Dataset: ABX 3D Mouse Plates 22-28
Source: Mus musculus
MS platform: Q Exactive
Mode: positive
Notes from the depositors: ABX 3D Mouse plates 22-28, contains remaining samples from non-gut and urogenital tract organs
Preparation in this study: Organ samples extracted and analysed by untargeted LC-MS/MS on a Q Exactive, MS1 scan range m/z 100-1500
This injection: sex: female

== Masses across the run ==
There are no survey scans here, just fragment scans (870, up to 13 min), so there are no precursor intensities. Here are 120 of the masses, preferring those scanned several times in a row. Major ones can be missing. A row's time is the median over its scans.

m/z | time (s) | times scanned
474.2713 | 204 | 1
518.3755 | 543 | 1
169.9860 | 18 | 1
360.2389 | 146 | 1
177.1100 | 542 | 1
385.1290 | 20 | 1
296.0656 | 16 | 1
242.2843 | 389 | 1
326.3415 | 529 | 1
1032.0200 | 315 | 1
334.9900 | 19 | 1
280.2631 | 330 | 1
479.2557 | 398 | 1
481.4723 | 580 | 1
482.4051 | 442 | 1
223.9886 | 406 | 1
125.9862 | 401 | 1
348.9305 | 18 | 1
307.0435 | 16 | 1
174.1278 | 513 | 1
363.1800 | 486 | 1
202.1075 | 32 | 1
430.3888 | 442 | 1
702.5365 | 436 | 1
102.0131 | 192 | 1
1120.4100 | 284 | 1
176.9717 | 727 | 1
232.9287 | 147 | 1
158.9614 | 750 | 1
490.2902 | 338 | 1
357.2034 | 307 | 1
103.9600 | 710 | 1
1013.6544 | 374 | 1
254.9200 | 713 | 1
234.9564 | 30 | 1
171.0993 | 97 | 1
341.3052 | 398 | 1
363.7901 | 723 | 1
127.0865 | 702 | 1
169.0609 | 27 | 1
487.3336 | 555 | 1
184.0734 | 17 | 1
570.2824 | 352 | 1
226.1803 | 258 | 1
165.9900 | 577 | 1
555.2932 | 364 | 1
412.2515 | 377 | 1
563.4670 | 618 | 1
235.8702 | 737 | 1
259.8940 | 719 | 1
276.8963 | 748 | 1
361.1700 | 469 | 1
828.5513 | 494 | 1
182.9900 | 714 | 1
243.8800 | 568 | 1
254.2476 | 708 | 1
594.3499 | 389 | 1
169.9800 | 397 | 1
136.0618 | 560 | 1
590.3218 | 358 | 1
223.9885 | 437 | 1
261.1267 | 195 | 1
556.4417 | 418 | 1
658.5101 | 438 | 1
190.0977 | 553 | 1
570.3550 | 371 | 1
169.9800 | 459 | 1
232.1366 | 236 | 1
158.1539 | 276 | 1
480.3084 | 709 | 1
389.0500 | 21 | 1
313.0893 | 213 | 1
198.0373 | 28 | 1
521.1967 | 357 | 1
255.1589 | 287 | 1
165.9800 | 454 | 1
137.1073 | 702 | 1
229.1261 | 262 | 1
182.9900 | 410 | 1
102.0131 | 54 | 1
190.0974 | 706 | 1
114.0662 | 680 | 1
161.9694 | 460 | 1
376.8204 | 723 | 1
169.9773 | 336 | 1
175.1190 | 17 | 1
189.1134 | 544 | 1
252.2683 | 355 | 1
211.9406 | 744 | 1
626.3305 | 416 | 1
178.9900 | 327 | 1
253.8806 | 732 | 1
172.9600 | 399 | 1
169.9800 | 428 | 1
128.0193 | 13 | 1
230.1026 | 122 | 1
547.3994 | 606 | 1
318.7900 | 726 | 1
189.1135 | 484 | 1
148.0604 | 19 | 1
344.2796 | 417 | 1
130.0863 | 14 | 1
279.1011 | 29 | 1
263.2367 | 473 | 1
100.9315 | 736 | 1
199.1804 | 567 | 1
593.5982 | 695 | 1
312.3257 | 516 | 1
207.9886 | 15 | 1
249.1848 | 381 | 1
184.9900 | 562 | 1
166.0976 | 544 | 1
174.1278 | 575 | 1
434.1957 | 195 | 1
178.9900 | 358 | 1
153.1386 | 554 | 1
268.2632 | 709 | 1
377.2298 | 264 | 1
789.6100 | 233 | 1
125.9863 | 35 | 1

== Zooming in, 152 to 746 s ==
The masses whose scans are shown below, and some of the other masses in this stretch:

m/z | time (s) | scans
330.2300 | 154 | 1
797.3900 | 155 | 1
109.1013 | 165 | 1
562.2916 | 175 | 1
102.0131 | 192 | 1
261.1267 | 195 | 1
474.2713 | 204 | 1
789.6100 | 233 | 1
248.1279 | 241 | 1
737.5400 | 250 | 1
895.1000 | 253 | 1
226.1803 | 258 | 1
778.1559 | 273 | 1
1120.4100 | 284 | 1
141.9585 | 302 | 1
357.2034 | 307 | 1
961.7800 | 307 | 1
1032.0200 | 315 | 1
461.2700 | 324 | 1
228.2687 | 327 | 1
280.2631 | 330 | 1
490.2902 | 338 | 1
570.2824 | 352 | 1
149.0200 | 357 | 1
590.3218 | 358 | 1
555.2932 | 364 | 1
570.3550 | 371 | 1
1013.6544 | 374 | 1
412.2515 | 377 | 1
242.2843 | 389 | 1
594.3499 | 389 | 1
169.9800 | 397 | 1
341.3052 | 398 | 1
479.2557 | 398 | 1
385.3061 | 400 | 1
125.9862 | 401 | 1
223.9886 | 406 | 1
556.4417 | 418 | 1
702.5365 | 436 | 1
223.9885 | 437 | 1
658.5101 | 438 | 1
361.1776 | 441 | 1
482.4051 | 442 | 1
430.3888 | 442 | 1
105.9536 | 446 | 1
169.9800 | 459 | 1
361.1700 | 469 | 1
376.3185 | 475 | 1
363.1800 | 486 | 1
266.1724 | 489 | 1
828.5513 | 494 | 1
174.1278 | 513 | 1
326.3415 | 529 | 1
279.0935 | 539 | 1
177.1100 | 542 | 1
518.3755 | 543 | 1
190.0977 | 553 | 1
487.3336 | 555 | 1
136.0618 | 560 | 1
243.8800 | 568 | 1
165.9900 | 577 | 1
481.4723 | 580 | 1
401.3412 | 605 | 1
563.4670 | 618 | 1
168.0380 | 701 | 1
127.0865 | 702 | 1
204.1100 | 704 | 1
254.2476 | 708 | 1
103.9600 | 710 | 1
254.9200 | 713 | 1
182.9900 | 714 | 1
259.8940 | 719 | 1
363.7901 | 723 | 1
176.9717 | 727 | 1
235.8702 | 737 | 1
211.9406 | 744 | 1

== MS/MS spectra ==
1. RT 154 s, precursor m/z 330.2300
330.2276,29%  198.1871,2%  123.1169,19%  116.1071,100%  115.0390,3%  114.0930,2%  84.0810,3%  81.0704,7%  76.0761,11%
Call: By mass alone: 123.1169 C9H15+, 116.1071 C6H14NO+, 81.0704 C6H9+, 76.0761 C3H10NO+. Formula candidates: C16H33N3O2P+, score 0.52. Top candidate: [M+H]+ of C16H32N3O2P. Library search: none.

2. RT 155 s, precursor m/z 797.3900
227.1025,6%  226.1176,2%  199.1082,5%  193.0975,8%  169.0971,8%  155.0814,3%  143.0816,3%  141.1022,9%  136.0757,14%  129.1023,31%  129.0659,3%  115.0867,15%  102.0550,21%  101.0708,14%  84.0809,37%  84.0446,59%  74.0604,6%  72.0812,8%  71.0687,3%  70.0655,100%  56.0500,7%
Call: By mass alone: 169.0971 C8H13N2O2+, 141.1022 C7H13N2O+, 136.0757 C8H10NO+, 129.1023 C6H13N2O+, 115.0867 C5H11N2O+, 102.0550 C4H8NO2+, 101.0708 C4H9N2O+, 84.0809 C5H10N+, 84.0446 C4H6NO+, 74.0604 C3H8NO+, 72.0812 C4H10N+, 70.0655 C4H8N+, 56.0500 C3H6N+. Often a marker: 84.0809 (lysine or pipecolate immonium), 84.0446 (glutamate or glutamine fragment), 70.0655 (proline immonium); isomers are possible. Formula: undetermined. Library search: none.

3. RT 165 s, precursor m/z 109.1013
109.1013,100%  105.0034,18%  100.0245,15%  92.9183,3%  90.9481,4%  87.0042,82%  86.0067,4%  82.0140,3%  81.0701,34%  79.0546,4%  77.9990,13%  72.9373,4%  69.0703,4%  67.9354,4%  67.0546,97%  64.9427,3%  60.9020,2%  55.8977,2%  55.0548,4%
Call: The ion is C8H13+. This scan alone may not settle the call. (p = 0.98).
Fragment ions: 109.1013 C8H13+ (precursor); 81.0701 C6H9+; 79.0546 C6H7+; 69.0703 C5H9+; 67.0546 C5H7+

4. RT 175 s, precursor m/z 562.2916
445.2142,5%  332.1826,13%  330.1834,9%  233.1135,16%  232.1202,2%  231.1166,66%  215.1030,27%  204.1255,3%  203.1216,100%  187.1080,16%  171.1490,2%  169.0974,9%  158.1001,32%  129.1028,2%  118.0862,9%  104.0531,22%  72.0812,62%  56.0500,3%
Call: By mass alone: 169.0974 C8H13N2O2+, 118.0862 C5H12NO2+, 72.0812 C4H10N+. Formula: undetermined. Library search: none.

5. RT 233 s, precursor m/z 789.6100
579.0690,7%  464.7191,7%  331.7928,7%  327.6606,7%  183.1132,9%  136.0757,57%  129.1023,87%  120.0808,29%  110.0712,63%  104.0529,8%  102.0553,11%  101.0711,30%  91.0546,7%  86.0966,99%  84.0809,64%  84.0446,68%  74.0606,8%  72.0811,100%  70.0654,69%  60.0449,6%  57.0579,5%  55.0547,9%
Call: By mass alone: 136.0757 C8H10NO+, 129.1023 C6H13N2O+, 120.0808 C8H10N+, 110.0712 C5H8N3+, 102.0553 C4H8NO2+, 101.0711 C4H9N2O+, 91.0546 C7H7+, 86.0966 C5H12N+, 84.0809 C5H10N+, 84.0446 C4H6NO+, 74.0606 C3H8NO+, 72.0811 C4H10N+, 70.0654 C4H8N+, 60.0449 C2H6NO+, 55.0547 C4H7+. Often a marker: 136.0757 (tyrosine immonium), 120.0808 (phenylalanine immonium), 110.0712 (histidine immonium); isomers are possible. Formula: undetermined. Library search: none.

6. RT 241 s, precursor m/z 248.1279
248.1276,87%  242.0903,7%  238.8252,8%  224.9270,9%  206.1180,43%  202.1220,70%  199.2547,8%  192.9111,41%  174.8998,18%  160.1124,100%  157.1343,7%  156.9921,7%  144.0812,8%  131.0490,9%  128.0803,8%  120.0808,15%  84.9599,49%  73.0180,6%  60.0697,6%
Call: Losses from the precursor: C2H2O to 206.1180, CH2O2 to 202.1220. By mass alone: 160.1124 C11H14N+, 144.0812 C10H10N+, 120.0808 C8H10N+. Often a marker: 120.0808 (phenylalanine immonium); isomers are possible. Formula: undetermined. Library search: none.

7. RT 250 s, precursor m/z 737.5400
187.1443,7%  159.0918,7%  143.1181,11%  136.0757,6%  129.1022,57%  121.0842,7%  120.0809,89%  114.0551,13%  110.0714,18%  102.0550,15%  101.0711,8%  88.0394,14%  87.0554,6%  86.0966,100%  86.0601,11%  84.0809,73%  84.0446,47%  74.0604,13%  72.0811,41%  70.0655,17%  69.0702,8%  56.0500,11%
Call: By mass alone: 159.0918 C10H11N2+, 143.1181 C7H15N2O+, 136.0757 C8H10NO+, 129.1022 C6H13N2O+, 120.0809 C8H10N+, 114.0551 C5H8NO2+, 110.0714 C5H8N3+, 102.0550 C4H8NO2+, 101.0711 C4H9N2O+, 88.0394 C3H6NO2+, 87.0554 C3H7N2O+, 86.0966 C5H12N+, 86.0601 C4H8NO+, 84.0809 C5H10N+, 84.0446 C4H6NO+, 74.0604 C3H8NO+, 72.0811 C4H10N+, 70.0655 C4H8N+, 69.0702 C5H9+, 56.0500 C3H6N+. Often a marker: 120.0809 (phenylalanine immonium), 110.0714 (histidine immonium), 86.0966 (leucine or isoleucine immonium); isomers are possible. Formula: undetermined. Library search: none.

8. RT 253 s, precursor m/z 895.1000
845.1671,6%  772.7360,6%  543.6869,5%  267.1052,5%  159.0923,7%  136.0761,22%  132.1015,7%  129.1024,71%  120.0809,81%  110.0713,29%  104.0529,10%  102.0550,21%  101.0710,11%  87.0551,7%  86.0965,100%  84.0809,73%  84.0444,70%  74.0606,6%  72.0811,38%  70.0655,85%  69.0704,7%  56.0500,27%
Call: By mass alone: 159.0923 C10H11N2+, 136.0761 C8H10NO+, 132.1015 C6H14NO2+, 129.1024 C6H13N2O+, 120.0809 C8H10N+, 110.0713 C5H8N3+, 102.0550 C4H8NO2+, 101.0710 C4H9N2O+, 87.0551 C3H7N2O+, 86.0965 C5H12N+, 84.0809 C5H10N+, 84.0444 C4H6NO+, 74.0606 C3H8NO+, 72.0811 C4H10N+, 70.0655 C4H8N+, 69.0704 C5H9+, 56.0500 C3H6N+. Often a marker: 136.0761 (tyrosine immonium), 120.0809 (phenylalanine immonium), 110.0713 (histidine immonium); isomers are possible. Formula: undetermined. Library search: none.

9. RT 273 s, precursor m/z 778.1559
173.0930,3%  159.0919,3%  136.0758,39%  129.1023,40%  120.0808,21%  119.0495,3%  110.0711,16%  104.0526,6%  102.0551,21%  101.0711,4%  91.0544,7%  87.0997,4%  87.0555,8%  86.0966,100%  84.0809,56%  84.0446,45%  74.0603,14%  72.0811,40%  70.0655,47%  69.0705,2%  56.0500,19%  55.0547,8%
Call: By mass alone: 136.0758 C8H10NO+, 129.1023 C6H13N2O+, 120.0808 C8H10N+, 110.0711 C5H8N3+, 102.0551 C4H8NO2+, 91.0544 C7H7+, 87.0555 C3H7N2O+, 86.0966 C5H12N+, 84.0809 C5H10N+, 84.0446 C4H6NO+, 74.0603 C3H8NO+, 72.0811 C4H10N+, 70.0655 C4H8N+, 56.0500 C3H6N+, 55.0547 C4H7+. Often a marker: 136.0758 (tyrosine immonium), 120.0808 (phenylalanine immonium), 110.0711 (histidine immonium); isomers are possible. Formula: undetermined. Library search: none.

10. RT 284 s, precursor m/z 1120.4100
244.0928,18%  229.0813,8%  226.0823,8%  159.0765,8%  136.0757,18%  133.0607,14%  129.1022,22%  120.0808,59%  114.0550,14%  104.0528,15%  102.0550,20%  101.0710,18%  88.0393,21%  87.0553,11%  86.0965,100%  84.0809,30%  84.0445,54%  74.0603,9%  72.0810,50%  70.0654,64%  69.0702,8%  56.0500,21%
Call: By mass alone: 159.0765 C6H11N2O3+, 136.0757 C8H10NO+, 129.1022 C6H13N2O+, 120.0808 C8H10N+, 114.0550 C5H8NO2+, 102.0550 C4H8NO2+, 101.0710 C4H9N2O+, 88.0393 C3H6NO2+, 87.0553 C3H7N2O+, 86.0965 C5H12N+, 84.0809 C5H10N+, 84.0445 C4H6NO+, 74.0603 C3H8NO+, 72.0810 C4H10N+, 70.0654 C4H8N+, 69.0702 C5H9+, 56.0500 C3H6N+. Often a marker: 136.0757 (tyrosine immonium), 120.0808 (phenylalanine immonium), 86.0965 (leucine or isoleucine immonium); isomers are possible. Formula: undetermined. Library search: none.

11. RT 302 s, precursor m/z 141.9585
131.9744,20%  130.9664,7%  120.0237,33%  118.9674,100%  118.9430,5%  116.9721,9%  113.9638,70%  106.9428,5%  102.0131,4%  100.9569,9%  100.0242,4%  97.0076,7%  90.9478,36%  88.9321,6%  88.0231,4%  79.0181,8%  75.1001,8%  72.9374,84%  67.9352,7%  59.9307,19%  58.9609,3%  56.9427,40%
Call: Reads as inorganic or metal-containing ion. (p = 0.80)

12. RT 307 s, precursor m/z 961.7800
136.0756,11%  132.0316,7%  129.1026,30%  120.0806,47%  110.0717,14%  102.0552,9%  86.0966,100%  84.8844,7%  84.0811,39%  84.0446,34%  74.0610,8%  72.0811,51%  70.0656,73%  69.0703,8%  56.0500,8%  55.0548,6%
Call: By mass alone: 136.0756 C8H10NO+, 129.1026 C6H13N2O+, 120.0806 C8H10N+, 110.0717 C5H8N3+, 102.0552 C4H8NO2+, 86.0966 C5H12N+, 84.0811 C5H10N+, 84.0446 C4H6NO+, 72.0811 C4H10N+, 70.0656 C4H8N+, 69.0703 C5H9+, 56.0500 C3H6N+, 55.0548 C4H7+. Often a marker: 120.0806 (phenylalanine immonium), 86.0966 (leucine or isoleucine immonium), 84.0811 (lysine or pipecolate immonium); isomers are possible. Formula: undetermined. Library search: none.

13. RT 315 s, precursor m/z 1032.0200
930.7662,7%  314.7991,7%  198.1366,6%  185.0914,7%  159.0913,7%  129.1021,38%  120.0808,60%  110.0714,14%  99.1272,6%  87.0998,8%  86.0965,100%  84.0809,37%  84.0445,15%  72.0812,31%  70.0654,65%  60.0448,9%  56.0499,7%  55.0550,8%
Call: By mass alone: 159.0913 C10H11N2+, 129.1021 C6H13N2O+, 120.0808 C8H10N+, 110.0714 C5H8N3+, 86.0965 C5H12N+, 84.0809 C5H10N+, 84.0445 C4H6NO+, 72.0812 C4H10N+, 70.0654 C4H8N+, 60.0448 C2H6NO+, 56.0499 C3H6N+. Often a marker: 120.0808 (phenylalanine immonium), 86.0965 (leucine or isoleucine immonium), 84.0809 (lysine or pipecolate immonium); isomers are possible. Formula: undetermined. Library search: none.

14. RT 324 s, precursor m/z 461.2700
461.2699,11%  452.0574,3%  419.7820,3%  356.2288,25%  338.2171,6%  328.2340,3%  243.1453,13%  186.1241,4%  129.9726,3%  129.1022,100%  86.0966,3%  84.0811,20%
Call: By mass alone: 129.1022 C6H13N2O+, 84.0811 C5H10N+. Often a marker: 84.0811 (lysine or pipecolate immonium); isomers are possible. Formula: undetermined. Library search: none.

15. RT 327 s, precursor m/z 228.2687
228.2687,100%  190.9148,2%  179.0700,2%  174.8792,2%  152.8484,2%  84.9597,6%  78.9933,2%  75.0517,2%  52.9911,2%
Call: Best ion formula, uncertain: C15H34N+.

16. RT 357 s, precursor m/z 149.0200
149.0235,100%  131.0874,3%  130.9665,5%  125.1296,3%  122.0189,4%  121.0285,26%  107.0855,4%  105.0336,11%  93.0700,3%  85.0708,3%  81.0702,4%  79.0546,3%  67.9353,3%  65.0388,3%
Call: By mass alone: 65.0388 C5H5+. Formula: undetermined. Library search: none.

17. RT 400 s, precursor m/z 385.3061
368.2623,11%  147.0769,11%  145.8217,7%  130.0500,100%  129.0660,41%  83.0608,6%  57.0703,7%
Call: [M+H]+ of C21H40N2O4; probably Gln-C16:0, CCCCCCCCCCCCCCCC(=O)NC(CCC(N)=O)C(=O)O or a near isomer. (p = 0.85). Likely class: Carboxylic acids and derivatives.
Fragment ions: 147.0769 C5H11N2O3+; 130.0500 C5H8NO3+; 129.0660 C5H9N2O2+; 83.0608 C4H7N2+; 57.0703 C4H9+

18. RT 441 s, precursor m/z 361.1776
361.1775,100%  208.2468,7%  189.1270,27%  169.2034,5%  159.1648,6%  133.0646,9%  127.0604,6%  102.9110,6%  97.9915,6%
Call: Best ion formula, uncertain: C22H26NaO3+.

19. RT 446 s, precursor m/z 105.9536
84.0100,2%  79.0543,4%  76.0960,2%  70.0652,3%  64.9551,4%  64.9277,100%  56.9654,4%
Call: Reads as inorganic or metal-containing ion. (p = 0.80)

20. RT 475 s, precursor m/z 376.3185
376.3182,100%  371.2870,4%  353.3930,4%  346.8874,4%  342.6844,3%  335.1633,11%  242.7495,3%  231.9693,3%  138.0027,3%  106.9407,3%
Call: The ion is C22H43NNaO2+. Another ion of the same compound would help confirm this.

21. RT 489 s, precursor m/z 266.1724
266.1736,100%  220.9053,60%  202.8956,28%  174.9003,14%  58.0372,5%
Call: Reads as inorganic or metal-containing ion. This scan alone may not settle the call. (p = 0.78)

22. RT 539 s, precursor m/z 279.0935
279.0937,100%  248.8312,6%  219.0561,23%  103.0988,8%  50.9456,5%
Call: The ion is C18H16OP+. This scan alone may not settle the call.

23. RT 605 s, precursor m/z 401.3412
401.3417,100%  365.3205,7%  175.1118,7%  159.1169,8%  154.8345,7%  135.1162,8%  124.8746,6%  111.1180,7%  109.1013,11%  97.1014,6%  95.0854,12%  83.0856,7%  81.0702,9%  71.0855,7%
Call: Tentatively 7-Oxocholesterol, CC(C)CCCC(C)C1CCC2C3C(=O)C=C4CC(O)CCC4(C)C3CCC12C or a related isomer (C27H44O2, [M+H]+). (p = 0.70). Likely class: Steroids and steroid derivatives.
Structure candidates for C27H44O2 [M+H]+, most likely first: 7-Oxocholesterol, CC(C)CCCC(C)C1CCC2C3C(=O)C=C4CC(O)CCC4(C)C3CCC12C (0.41); CC(C)CCCC(C)C1CCC2C3C(=O)C4OC45CCCCC5(C)C3CCC12C (0.06); 7-Dehydrocholesterol 5,6-oxide, CC(C)CCCC(C)C1CCC2C3=CC4OC45CC(O)CCC5(C)C3CCC21C (0.04); not listed (0.49)
Fragment ions: 401.3417 C27H45O2+ (precursor); 365.3205 C27H41+; 175.1118 C12H15O+; 159.1169 C12H15+; 135.1162 C10H15+; 109.1013 C8H13+; 97.1014 C7H13+; 95.0854 C7H11+; 83.0856 C6H11+; 81.0702 C6H9+; 71.0855 C5H11+

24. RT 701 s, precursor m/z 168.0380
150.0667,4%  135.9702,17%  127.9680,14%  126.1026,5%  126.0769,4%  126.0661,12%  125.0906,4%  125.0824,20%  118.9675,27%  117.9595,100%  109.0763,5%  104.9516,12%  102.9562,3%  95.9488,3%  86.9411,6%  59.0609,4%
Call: Formula: undetermined. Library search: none.

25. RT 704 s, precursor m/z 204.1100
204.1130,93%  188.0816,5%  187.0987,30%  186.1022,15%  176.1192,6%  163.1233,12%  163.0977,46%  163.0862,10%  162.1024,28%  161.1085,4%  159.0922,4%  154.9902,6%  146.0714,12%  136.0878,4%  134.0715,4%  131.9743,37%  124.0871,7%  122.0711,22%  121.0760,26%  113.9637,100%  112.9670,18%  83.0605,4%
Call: By mass alone: 163.0977 C8H11N4+, 162.1024 C9H12N3+, 146.0714 C8H8N3+, 124.0871 C6H10N3+, 122.0711 C6H8N3+, 121.0760 C7H9N2+. Formula: undetermined. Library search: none.

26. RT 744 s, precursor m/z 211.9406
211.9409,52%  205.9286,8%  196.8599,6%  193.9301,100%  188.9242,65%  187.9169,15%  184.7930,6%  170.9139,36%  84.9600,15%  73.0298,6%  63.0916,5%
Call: Reads as inorganic or metal-containing ion. (p = 0.80)

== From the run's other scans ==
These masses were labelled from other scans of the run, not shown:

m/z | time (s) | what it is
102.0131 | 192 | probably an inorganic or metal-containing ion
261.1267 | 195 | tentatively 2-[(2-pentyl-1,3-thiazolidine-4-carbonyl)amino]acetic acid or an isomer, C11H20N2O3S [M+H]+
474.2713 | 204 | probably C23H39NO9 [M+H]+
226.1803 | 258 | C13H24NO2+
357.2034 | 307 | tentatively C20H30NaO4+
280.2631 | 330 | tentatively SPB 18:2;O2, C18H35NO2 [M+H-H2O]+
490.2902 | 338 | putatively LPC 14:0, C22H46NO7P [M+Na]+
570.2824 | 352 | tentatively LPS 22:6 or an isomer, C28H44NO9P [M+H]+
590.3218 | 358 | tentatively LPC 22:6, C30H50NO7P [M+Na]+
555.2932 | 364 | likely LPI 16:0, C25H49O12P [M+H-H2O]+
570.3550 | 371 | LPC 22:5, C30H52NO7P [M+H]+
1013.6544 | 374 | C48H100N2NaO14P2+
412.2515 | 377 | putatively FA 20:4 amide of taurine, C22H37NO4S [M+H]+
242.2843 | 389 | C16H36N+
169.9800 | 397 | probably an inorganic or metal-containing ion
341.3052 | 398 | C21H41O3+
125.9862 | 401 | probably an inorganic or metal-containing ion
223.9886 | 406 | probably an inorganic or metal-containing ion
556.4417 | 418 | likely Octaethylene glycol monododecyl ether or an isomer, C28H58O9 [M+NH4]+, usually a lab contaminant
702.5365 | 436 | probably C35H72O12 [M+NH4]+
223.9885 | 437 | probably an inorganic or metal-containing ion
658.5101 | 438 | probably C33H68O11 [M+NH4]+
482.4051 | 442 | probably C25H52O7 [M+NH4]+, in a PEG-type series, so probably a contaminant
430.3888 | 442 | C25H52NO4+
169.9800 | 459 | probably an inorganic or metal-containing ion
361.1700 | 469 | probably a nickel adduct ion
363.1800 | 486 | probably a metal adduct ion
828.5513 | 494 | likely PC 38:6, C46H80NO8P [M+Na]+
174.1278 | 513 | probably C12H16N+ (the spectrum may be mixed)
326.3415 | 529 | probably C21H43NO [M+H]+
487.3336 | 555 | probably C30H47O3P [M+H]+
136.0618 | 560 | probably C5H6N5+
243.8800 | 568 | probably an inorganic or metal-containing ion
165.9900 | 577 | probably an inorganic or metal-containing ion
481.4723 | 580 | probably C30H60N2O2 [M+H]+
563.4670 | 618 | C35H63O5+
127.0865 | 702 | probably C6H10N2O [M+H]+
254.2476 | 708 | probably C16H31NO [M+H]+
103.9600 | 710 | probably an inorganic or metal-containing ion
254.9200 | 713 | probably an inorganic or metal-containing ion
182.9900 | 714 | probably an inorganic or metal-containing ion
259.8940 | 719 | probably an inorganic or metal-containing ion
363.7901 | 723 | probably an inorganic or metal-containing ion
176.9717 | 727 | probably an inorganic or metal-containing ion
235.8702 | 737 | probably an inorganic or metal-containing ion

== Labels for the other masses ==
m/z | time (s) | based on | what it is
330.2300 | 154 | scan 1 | not assigned
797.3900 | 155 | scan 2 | not assigned
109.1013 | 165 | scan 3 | probably C8H13+
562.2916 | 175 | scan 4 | not assigned
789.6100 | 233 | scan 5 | not assigned
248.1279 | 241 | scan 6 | not assigned
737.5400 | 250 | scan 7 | not assigned
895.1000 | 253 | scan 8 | not assigned
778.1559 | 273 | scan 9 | not assigned
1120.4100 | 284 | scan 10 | not assigned
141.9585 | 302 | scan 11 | probably an inorganic or metal-containing ion
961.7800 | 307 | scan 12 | not assigned
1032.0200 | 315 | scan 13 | not assigned
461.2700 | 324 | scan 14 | not assigned
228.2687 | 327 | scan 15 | tentatively C15H34N+
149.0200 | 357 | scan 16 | not assigned
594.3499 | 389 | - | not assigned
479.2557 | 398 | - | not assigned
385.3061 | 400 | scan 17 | likely Gln-C16:0 or an isomer, C21H40N2O4 [M+H]+
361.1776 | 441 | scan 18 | tentatively C22H26NaO3+
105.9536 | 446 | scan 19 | probably an inorganic or metal-containing ion
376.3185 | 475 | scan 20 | probably C22H43NNaO2+
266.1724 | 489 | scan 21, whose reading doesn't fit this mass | not assigned
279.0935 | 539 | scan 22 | probably C18H16OP+
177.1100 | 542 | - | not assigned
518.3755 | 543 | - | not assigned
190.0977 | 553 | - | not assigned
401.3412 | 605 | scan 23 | tentatively 7-Oxocholesterol or an isomer, C27H44O2 [M+H]+
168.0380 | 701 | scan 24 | not assigned
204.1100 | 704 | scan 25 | not assigned
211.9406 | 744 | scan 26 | probably an inorganic or metal-containing ion